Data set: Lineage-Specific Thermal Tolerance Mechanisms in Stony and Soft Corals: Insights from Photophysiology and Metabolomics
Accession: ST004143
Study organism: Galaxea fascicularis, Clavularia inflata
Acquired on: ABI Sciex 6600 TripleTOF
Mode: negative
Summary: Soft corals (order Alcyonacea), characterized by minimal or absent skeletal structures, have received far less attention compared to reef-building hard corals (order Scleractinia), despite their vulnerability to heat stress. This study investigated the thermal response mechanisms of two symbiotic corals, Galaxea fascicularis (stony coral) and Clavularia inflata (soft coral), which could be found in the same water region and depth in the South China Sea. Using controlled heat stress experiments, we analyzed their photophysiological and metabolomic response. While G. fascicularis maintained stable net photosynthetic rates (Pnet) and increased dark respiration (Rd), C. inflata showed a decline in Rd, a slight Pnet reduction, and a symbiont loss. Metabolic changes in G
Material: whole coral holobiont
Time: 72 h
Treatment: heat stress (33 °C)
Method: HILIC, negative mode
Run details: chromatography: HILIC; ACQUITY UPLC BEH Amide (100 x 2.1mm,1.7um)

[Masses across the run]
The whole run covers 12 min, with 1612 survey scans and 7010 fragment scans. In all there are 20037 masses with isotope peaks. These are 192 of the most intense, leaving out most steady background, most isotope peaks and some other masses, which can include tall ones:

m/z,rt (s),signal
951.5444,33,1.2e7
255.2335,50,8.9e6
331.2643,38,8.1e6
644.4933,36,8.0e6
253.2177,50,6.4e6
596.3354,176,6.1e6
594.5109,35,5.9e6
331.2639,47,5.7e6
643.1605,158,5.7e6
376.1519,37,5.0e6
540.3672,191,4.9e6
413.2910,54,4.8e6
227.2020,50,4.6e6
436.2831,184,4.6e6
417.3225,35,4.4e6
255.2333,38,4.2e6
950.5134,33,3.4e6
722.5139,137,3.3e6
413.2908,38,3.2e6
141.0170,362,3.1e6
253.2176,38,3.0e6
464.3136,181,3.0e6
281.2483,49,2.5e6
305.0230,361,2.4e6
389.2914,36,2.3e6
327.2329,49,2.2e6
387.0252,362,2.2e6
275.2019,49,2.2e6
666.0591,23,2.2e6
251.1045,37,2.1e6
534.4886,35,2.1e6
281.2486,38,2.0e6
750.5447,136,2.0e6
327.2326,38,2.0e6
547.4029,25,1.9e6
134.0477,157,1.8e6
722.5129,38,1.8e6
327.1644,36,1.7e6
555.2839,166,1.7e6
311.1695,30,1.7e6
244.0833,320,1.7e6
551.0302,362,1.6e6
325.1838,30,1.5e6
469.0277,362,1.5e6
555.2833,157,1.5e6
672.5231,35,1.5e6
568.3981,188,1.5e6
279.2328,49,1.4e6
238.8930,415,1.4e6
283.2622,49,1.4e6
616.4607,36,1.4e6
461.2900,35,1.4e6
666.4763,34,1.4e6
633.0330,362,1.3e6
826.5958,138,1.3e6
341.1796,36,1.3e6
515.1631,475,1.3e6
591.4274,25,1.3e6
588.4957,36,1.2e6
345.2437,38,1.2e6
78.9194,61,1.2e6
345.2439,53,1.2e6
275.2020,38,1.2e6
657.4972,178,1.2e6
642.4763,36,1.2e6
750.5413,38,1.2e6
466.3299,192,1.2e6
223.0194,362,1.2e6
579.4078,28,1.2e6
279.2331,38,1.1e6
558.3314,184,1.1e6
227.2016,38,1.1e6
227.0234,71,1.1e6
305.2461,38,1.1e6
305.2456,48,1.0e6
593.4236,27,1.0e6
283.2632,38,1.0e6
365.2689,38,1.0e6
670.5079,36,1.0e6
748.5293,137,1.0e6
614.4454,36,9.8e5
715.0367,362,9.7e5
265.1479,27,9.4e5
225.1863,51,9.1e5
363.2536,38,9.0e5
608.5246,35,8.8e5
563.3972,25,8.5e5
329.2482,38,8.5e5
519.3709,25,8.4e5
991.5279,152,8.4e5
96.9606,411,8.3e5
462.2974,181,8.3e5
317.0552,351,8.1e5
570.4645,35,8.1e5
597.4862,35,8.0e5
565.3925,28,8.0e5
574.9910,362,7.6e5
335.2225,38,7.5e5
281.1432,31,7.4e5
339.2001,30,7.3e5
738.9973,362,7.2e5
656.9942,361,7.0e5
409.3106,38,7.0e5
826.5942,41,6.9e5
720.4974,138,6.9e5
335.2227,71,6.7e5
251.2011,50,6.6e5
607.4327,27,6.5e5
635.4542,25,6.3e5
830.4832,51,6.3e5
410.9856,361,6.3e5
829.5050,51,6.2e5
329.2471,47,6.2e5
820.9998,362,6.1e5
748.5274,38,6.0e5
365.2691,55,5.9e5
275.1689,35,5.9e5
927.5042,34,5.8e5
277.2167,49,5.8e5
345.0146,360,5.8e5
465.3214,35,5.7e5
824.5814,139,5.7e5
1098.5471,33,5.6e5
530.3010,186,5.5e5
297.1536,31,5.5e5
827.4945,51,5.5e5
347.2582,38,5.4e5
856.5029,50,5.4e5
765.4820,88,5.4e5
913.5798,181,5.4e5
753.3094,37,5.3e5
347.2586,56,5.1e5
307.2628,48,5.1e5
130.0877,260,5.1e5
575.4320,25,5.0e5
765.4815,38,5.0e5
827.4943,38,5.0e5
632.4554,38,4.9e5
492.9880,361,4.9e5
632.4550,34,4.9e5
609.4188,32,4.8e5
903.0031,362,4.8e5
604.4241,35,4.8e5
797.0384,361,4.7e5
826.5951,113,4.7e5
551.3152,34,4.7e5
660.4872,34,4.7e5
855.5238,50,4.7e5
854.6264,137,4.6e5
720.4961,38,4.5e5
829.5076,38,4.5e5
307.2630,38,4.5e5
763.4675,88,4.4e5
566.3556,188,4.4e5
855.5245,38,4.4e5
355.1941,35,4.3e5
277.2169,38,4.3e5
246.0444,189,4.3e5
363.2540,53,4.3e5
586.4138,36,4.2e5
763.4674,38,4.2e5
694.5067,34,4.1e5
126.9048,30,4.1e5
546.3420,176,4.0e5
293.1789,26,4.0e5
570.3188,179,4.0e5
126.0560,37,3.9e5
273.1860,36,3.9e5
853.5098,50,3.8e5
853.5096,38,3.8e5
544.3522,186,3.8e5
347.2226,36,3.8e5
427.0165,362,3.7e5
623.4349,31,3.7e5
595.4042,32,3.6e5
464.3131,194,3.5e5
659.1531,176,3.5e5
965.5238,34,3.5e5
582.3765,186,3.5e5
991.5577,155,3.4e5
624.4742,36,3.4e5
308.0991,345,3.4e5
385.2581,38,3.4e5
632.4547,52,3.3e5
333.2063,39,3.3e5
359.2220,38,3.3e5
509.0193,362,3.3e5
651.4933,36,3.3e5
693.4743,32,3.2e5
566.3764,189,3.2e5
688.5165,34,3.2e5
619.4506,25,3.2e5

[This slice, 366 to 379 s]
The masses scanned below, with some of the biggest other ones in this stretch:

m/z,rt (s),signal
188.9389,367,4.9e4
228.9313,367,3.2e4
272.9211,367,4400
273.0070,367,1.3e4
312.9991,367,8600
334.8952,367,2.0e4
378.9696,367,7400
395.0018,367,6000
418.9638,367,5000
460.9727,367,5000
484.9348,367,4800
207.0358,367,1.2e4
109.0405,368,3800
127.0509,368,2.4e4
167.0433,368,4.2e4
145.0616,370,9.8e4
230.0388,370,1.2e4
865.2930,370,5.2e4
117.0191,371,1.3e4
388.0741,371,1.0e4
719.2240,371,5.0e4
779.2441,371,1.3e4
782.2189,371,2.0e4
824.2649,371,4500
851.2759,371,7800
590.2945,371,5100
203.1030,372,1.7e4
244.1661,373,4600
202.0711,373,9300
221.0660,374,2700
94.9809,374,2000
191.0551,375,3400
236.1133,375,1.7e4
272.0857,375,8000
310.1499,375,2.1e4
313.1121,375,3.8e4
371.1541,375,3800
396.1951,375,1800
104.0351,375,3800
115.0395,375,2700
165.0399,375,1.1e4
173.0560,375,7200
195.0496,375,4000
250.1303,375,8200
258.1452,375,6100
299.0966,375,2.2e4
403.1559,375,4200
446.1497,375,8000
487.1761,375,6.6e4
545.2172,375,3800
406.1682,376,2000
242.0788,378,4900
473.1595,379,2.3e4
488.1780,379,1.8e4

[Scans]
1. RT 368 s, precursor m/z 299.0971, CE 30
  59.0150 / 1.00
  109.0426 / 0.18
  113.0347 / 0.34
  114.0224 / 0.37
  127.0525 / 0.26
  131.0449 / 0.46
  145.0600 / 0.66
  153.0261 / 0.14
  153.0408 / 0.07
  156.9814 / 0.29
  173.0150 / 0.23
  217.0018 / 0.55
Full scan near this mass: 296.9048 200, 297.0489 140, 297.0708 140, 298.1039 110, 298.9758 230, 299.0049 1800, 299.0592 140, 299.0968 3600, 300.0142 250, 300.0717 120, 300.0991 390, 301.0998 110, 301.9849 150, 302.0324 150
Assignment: By mass alone: 113.0347 C4H5N2O2-, 59.0150 C2H3O2-.

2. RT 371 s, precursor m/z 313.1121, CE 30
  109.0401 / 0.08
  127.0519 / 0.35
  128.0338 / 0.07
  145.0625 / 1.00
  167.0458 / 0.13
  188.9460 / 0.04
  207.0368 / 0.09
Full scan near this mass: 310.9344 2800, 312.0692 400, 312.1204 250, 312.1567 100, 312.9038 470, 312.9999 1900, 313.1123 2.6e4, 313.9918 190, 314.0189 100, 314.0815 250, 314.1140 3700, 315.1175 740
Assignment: Tentative composition C12H17N4O6-. (p = 0.54).
Assigned peaks: 109.0401 = C5H5N2O- | 127.0519 = C5H7N2O2- loss of C7H10N2O4 | 145.0625 = C5H9N2O3- loss of C7H8N2O3 | 167.0458 = C7H7N2O3- loss of C5H10N2O3 | 207.0368 = C4H7N4O6- loss of C8H10

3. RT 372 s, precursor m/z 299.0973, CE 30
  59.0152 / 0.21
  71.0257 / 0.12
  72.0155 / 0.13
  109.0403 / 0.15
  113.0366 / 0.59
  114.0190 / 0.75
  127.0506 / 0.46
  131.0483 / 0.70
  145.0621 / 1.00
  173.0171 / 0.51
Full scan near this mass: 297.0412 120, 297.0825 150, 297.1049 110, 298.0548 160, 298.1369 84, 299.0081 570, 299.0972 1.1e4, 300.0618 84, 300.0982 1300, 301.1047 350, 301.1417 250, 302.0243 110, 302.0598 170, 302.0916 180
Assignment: Tentative composition C10H19O10-. This ion alone may not settle the call. Much of the strong signal is not assigned to this ion.

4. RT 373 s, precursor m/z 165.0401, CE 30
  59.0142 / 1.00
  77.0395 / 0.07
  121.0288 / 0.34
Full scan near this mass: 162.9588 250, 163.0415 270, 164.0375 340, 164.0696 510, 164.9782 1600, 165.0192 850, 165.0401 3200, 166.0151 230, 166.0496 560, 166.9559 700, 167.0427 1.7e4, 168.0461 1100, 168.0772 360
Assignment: Ion formula C5H9O6-; adduct and structure open. (p = 0.98).
Ranked candidates: 0.08 Xylonic acid, O=C(O)C(O)C(O)C(O)CO as [M-H]- | 0.05 Xylan,Birch, OC1OC(O)C(O)C(O)C1O as [M-H]- | 0.03 Glycolaldehyde dimer, OC1COC(O)CO1 as [M+HCOO]- | 0.84 something else
Assigned peaks: 59.0142 = C2H3O2- loss of C3H6O4

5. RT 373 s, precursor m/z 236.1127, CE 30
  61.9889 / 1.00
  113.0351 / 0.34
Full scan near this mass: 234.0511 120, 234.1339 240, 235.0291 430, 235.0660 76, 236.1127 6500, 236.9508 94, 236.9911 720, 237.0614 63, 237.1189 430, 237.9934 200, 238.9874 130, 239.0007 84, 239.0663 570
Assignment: Tentative composition C9H18NO6-. This scan alone may not settle the call. (p = 0.89)

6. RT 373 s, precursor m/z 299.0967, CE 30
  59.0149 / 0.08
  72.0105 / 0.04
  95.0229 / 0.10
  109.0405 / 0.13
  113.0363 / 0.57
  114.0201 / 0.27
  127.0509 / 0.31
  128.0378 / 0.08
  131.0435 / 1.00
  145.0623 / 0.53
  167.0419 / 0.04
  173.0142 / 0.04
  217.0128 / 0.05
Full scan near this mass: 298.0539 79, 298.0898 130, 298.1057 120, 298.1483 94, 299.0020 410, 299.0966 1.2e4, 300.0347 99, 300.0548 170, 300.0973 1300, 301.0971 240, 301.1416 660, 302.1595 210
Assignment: By mass alone: 127.0509 C5H7N2O2-, 114.0201 C4H4NO3-, 109.0405 C5H5N2O-, 59.0149 C2H3O2-.

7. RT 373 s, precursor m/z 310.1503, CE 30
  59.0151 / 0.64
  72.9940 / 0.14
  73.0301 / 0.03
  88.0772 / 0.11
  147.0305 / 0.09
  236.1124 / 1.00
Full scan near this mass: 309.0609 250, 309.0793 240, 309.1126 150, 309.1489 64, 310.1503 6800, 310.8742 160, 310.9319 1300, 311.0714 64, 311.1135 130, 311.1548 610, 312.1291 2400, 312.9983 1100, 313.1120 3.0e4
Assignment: By mass alone: 88.0772 C4H10NO-, 72.9940 C2HO3-.

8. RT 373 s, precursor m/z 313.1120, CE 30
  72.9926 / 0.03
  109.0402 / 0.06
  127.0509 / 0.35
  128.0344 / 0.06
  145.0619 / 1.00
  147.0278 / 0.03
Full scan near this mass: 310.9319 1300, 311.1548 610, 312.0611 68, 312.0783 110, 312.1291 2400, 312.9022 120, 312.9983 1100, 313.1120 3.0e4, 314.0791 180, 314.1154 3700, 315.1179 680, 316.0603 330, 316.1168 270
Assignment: Tentative composition C12H17N4O6-. (p = 0.54).
Assigned peaks: 109.0402 = C5H5N2O- | 127.0509 = C5H7N2O2- loss of C7H10N2O4 | 128.0344 = C5H6NO3- loss of C7H11N3O3 | 145.0619 = C5H9N2O3- loss of C7H8N2O3

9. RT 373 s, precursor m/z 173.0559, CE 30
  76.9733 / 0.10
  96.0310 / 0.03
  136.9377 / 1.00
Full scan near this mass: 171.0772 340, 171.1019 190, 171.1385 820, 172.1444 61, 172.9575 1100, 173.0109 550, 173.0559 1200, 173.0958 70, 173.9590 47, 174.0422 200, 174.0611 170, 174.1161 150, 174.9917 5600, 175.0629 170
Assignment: Tentative composition C6H9N2O4-. This ion alone may not settle the call. Much of the strong signal is not assigned to this ion. The spectrum may be mixed.

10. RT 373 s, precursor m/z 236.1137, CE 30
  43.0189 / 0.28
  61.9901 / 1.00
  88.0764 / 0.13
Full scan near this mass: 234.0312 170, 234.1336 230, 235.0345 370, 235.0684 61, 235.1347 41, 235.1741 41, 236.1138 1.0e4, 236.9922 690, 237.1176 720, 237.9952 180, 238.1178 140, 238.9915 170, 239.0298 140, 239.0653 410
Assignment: Tentative composition C9H18NO6-. This scan alone may not settle the call. Much of the strong signal is not assigned to this ion.

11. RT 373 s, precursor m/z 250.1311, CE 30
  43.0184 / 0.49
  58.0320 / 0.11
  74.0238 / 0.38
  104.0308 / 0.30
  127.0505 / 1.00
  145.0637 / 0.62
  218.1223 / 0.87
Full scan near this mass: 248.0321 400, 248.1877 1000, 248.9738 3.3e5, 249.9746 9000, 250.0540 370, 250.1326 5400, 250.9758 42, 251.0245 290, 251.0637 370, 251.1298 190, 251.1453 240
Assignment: By mass alone: 74.0238 C2H4NO2-, 43.0184 C2H3O-. Commonly read as 74.0238 (glycinate), though other structures fit. The spectrum may be mixed.

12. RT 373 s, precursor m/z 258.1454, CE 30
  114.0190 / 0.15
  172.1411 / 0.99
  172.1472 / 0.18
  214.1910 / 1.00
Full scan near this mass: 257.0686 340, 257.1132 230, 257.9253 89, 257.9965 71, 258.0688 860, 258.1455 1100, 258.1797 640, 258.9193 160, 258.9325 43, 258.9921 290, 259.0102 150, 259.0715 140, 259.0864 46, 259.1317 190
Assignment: Tentative composition C11H20N3O4-. This scan alone may not settle the call. Much of the strong signal is not assigned to this ion. The spectrum may be mixed.

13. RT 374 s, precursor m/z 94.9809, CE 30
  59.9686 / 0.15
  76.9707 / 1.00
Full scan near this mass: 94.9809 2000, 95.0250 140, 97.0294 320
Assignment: Ion formula CH3O3S-; adduct and structure open. This scan alone may not settle the call. (p = 0.98).
Ranked candidates for CH4O3S [M-H]-: 0.11 Methanesulfonic acid, CS(=O)(=O)O | 0.03 hydroxymethanesulfinic acid, O=S(O)CO | 0.03 sulfanylmethanetriol, OC(O)(O)S | 0.83 something else
Assigned peaks: 76.9707 = CHO2S- loss of H2O

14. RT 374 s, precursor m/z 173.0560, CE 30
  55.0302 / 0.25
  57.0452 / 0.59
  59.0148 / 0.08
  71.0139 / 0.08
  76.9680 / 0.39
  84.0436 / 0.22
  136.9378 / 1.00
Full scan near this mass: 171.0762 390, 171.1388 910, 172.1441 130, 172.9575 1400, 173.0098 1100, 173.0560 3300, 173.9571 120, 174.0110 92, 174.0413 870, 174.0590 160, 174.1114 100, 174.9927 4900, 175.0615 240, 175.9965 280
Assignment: Tentative composition C6H9N2O4-. This ion alone may not settle the call. Much of the strong signal is not assigned to this ion.

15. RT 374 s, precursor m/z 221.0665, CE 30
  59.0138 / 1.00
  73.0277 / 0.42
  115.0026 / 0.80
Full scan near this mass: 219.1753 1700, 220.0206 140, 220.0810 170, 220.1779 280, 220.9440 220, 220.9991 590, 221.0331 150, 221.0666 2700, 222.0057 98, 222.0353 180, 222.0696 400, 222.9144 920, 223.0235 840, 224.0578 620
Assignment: Tentative composition C8H13O7-. (p = 0.61).
Ranked candidates for C8H14O7 [M-H]-: 0.15 CC(=O)OCC1OC(O)C(O)C(O)C1O | 0.05 CC(=O)OCC1OC(O)(CO)C(O)C1O | 0.04 CC(=O)OCC1(O)OC(CO)C(O)C1O | 0.03 6-O-Acetylglucose, CC(=O)OCC(O)C(O)C(O)C(O)C=O | 0.73 something else
Assigned peaks: 59.0138 = C2H3O2- loss of C6H10O5 | 115.0026 = C4H3O4- loss of C4H10O3

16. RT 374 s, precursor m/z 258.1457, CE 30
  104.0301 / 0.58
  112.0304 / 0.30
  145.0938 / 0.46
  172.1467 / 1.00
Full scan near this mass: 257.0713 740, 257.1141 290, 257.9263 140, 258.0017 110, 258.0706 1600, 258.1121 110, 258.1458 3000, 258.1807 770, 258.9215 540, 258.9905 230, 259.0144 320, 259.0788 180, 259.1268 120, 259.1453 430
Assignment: Tentative composition C11H20N3O4-.

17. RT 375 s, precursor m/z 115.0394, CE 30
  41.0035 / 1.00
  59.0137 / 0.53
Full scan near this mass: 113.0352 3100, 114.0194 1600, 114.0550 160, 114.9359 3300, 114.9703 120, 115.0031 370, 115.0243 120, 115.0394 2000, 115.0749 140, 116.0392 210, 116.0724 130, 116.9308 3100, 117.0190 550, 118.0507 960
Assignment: Ion formula C5H7O3-; adduct and structure open. (p = 0.92) The spectrum may be mixed.
Assigned peaks: 41.0035 = C2HO- loss of C3H6O2 | 59.0137 = C2H3O2- loss of C3H4O

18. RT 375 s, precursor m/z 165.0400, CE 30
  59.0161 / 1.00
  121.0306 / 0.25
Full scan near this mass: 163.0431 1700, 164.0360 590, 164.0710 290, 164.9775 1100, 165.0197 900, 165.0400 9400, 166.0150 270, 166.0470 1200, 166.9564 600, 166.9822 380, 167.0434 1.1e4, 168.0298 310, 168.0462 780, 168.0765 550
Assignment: Ion formula C5H9O6-; adduct and structure open. This ion alone may not settle the call. Much of the strong signal is not assigned to this ion.

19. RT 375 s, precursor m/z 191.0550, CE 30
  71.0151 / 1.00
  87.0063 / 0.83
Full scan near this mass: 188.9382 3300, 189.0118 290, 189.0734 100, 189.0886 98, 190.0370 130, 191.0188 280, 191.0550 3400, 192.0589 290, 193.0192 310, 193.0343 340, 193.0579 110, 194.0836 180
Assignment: Ion formula C7H11O6-; adduct and structure open. This scan alone may not settle the call.

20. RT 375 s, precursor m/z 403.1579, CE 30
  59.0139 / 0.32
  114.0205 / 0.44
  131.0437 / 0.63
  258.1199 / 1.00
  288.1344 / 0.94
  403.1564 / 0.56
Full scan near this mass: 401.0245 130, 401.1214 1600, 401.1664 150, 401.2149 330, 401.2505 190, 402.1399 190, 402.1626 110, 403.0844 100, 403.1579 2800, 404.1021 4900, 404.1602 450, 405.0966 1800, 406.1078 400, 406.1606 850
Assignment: Tentative composition C14H23N6O8-. (p = 0.56).
Ranked candidates for C14H24N6O8 [M-H]-: 0.10 CC(NC(=O)CNC(=O)C(N)CO)C(=O)NCC(=O)NC(CC(N)=O)C(=O)O (in silico) | 0.90 something else
Assigned peaks: 59.0139 = C2H3O2- | 114.0205 = C4H4NO3- | 403.1564 = C14H23N6O8- (precursor)

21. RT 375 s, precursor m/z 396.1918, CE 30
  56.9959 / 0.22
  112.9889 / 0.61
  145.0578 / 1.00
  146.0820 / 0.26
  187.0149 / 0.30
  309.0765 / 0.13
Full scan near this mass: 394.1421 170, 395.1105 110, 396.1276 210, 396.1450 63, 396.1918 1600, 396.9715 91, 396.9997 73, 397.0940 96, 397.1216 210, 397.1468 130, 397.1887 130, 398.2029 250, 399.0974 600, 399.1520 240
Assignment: Tentative composition C22H26N3O4-.

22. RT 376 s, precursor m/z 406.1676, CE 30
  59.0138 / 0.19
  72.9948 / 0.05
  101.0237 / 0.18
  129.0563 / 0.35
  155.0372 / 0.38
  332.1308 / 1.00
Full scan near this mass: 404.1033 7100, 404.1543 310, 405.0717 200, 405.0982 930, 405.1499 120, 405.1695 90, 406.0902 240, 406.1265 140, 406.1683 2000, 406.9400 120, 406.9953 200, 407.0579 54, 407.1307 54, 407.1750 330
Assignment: Candidate ion formulas, none certain: C21H28NO5S-, score 0.17. By mass alone: 129.0563 C6H9O3-, 59.0138 C2H3O2-.

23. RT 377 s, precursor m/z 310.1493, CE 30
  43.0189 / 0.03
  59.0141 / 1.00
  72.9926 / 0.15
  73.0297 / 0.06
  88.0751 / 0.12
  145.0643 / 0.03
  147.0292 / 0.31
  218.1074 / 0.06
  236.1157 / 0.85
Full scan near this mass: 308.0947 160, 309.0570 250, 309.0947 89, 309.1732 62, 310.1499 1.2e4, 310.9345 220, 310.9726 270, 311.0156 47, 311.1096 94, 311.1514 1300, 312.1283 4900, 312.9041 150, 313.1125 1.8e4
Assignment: By mass alone: 73.0297 C3H5O2-, 72.9926 C2HO3-, 59.0141 C2H3O2-.

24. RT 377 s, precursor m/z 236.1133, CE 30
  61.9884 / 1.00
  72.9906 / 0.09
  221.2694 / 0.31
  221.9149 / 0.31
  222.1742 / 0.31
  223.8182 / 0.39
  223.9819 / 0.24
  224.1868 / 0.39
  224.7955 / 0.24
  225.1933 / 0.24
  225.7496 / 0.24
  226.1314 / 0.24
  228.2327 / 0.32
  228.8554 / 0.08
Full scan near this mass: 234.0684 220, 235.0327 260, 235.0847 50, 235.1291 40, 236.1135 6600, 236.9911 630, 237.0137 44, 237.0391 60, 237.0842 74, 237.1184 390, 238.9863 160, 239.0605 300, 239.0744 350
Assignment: Tentative composition C9H18NO6-. Much of the strong signal is not assigned to this ion.

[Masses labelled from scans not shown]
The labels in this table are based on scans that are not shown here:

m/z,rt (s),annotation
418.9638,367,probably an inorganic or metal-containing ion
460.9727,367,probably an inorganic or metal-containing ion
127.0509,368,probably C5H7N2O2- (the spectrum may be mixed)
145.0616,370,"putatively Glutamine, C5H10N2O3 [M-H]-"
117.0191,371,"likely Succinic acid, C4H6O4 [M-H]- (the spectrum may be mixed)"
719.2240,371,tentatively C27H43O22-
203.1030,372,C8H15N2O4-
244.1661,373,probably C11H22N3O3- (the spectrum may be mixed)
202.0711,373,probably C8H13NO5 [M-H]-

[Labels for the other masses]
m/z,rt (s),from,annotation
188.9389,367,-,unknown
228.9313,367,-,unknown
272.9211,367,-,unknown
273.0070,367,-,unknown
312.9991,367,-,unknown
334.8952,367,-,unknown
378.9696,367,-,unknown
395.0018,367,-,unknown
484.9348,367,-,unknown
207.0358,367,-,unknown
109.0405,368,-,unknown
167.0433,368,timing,probably [M+Na-2H]- of the molecule that gives 145.0616 (putatively Glutamine)
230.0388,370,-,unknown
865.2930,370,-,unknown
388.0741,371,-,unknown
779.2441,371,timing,probably [M+CH3COO]- of the molecule that gives 719.2240 (tentatively C27H44O22)
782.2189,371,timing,probably [M+NO3]- of the molecule that gives 719.2240 (tentatively C27H44O22)
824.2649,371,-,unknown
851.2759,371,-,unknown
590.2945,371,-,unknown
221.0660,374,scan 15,tentatively C8H13O7-
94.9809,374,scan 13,probably CH3O3S-
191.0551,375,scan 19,probably C7H11O6-
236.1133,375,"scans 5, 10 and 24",tentatively C9H18NO6-
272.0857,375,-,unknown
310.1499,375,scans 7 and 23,unknown
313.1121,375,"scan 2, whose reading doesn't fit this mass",unknown
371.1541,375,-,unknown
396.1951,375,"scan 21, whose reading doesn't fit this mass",unknown
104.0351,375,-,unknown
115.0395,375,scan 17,C5H7O3- (the spectrum may be mixed)
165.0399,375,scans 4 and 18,C5H9O6-
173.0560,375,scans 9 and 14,tentatively C6H9N2O4- (the spectrum may be mixed)
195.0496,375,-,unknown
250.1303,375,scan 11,unknown
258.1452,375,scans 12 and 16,tentatively C11H20N3O4- (the spectrum may be mixed)
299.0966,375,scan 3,tentatively C10H19O10- (the spectrum may be mixed)
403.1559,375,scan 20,tentatively C14H23N6O8-
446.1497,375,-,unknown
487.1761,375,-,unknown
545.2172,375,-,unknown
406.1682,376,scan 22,unknown
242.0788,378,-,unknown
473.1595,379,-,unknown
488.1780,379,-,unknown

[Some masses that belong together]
- At 370 s, 2 masses probably come from one molecule, putatively Glutamine (C5H10N2O3): 145.0616 [M-H]- and 167.0433 [M+Na-2H]-.
- At 371 s, 3 masses probably come from one molecule, C27H44O22: 719.2240 [M-H]-, 779.2441 [M+CH3COO]- and 782.2189 [M+NO3]-.